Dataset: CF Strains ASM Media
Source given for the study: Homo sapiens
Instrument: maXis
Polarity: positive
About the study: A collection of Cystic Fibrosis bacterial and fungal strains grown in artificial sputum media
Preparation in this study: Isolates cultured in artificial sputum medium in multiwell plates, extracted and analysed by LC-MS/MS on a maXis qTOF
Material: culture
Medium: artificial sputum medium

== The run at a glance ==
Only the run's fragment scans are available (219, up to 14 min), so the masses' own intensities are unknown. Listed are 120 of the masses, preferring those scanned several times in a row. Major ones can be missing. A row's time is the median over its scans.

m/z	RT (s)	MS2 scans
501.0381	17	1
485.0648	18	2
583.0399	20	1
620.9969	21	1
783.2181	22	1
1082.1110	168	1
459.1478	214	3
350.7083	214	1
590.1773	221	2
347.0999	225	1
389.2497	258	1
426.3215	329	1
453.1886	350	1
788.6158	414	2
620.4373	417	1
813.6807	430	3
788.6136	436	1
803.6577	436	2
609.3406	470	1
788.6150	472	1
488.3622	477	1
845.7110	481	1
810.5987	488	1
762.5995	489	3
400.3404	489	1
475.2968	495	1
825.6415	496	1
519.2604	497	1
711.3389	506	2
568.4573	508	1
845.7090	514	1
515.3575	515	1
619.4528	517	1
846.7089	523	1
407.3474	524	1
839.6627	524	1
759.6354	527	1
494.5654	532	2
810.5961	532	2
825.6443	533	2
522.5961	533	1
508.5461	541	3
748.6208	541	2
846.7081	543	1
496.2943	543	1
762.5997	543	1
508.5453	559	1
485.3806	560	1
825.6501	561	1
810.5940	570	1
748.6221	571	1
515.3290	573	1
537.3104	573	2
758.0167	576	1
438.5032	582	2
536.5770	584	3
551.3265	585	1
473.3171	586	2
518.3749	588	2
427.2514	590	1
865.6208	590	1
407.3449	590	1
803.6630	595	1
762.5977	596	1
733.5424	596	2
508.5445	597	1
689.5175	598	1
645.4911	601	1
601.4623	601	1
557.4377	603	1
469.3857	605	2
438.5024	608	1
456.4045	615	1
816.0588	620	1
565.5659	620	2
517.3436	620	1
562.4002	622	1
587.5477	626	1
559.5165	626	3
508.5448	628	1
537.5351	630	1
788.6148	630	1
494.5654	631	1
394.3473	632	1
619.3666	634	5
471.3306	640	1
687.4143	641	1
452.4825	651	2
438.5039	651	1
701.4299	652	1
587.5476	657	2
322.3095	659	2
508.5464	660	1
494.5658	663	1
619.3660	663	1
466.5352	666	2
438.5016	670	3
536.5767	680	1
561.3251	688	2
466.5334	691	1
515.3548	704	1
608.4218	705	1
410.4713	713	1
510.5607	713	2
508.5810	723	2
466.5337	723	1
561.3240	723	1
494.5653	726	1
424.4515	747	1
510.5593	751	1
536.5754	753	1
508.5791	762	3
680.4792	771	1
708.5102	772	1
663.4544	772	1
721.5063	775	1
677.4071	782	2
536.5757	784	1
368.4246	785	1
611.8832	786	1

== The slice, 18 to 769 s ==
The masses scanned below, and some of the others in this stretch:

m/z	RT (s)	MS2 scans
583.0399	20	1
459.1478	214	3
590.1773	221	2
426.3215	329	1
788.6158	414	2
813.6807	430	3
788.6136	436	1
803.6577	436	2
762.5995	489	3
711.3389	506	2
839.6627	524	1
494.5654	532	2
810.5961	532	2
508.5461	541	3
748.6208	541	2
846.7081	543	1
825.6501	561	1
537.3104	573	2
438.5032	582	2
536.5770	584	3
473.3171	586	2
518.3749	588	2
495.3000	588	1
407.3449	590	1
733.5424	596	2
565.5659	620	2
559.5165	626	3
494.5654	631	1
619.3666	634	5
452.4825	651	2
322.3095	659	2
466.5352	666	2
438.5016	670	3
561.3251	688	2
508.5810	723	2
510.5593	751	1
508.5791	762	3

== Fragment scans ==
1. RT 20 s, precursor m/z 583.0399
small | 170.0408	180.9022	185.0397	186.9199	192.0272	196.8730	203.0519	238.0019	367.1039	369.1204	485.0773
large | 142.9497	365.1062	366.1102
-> Candidate ion formulas, none certain: C21H29BrKN4O4S2+ 0.19.

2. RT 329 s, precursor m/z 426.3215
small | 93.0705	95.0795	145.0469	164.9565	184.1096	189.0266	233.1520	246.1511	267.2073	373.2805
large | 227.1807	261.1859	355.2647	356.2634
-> Likely cholic acid, CC(CCC(=O)O)C1CCC2C3C(O)CC4CC(O)CCC4(C)C3CC(O)C12C or a close isomer (C24H40O5, [M+NH4]+).

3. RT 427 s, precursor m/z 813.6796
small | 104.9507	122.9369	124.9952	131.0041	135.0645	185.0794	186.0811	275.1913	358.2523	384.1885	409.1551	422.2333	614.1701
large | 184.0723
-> Best ion formula, uncertain: C47H94N2O6P+. Estimated probability 0.57.
Assigned peaks:
  184.0723: C5H15NO4P+

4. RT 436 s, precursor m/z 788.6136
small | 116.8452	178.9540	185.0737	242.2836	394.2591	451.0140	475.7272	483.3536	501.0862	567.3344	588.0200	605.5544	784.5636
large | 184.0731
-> Best ion formula, uncertain: C44H87NO8P+. Estimated probability 0.74. Likely class: Glycerophospholipids.
Assigned peaks:
  184.0731: C5H15NO4P+
  242.2836: C16H36N+
  394.2591: C22H36NO5+

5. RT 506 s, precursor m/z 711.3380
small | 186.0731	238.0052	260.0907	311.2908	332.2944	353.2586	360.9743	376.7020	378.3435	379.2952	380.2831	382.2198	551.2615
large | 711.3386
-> Unknown.

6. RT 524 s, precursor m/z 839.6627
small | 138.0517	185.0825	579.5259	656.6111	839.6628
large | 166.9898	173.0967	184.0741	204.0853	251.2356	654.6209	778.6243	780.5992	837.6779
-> A weak lead: PC O-40:5, C48H88NO7P, [M+NH4]+. Estimated probability 0.57.
Assigned peaks:
  166.9898: C7H4O3P+
  173.0967: C12H13O+
  184.0741: C5H15NO4P+
  251.2356: C17H31O+
  654.6209: C44H80NO2+ (C4H12NO5P lost)
  839.6628: C48H92N2O7P+ (precursor)

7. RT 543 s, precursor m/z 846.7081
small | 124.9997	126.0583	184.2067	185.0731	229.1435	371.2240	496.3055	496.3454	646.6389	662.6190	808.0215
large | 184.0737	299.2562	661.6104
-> A weak lead: PC O-40:2, C48H94NO7P, [M+NH4]+. What was isolated is the M+1 isotope of that ion. Estimated probability 0.65.

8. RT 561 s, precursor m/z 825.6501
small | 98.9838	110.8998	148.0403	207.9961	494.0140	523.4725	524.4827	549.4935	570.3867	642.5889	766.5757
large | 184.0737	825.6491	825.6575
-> Best ion formula, uncertain: C47H90N2O7P+.
Assigned peaks:
  98.9838: H4O4P+
  148.0403: C8H6NO2+
  184.0737: C5H15NO4P+
  524.4827: C36H62NO+
  766.5757: C44H81NO7P+ (C3H9N lost)
  825.6491: C47H90N2O7P+ (precursor)
  825.6575: C47H90N2O7P+ (precursor)

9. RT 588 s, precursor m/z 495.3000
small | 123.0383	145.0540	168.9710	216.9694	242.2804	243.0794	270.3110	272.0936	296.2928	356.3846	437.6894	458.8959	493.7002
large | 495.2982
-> Ion formula C29H45NaO3P+; adduct and structure open. Another ion of the same compound would help confirm this.

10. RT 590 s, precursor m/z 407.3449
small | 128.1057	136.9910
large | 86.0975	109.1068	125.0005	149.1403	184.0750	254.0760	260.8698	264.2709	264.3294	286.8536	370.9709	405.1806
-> Fragments with one fitting formula: 149.1403 C5H17N4O+, 86.0975 C5H12N+.

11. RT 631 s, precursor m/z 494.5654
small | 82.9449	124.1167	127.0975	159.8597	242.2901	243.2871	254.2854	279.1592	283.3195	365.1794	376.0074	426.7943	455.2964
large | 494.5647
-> Best ion formula, uncertain: C34H72N+. This scan alone may not settle the call.

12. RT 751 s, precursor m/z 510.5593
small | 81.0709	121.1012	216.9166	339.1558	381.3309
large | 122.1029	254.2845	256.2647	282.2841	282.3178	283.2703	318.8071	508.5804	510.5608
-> Fragments with one fitting formula: 121.1012 C9H13+, 81.0709 C6H9+.

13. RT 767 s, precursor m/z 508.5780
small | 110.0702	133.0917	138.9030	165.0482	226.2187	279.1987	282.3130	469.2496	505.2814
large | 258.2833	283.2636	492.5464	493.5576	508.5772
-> Not annotated.

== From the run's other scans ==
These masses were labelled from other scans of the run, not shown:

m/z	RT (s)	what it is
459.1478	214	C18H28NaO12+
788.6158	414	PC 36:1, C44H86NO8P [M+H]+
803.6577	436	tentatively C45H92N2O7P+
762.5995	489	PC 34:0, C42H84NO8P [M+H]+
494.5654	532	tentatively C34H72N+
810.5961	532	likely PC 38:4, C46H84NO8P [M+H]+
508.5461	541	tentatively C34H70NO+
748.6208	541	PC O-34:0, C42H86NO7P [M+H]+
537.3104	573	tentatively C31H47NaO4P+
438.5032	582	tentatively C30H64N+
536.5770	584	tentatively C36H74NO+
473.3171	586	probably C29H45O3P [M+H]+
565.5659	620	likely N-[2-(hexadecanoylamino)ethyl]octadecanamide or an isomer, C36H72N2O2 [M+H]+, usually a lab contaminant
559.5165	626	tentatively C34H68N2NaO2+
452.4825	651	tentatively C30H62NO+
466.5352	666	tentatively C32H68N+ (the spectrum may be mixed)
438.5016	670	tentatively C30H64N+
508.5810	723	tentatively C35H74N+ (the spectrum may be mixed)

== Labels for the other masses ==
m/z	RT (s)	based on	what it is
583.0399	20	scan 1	no label
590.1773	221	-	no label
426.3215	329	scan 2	likely cholic acid or an isomer, C24H40O5 [M+NH4]+
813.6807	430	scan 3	tentatively C47H94N2O6P+
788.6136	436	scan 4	tentatively C44H87NO8P+
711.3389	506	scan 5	no label
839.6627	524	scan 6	tentatively PC O-40:5, C48H88NO7P [M+NH4]+
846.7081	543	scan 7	perhaps an isotope peak of C48H98N2O7P+
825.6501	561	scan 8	tentatively C47H90N2O7P+
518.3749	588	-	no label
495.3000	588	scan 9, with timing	probably [M+Na]+ of the molecule that gives 473.3171 (C29H45O3P)
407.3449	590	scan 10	no label
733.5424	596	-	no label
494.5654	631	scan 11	tentatively C34H72N+
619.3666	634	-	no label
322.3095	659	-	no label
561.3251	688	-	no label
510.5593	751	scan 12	no label
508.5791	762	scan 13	no label

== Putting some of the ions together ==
- At 586 s, 2 masses probably come from one molecule, C29H45O3P: 473.3171 [M+H]+ and 495.3000 [M+Na]+.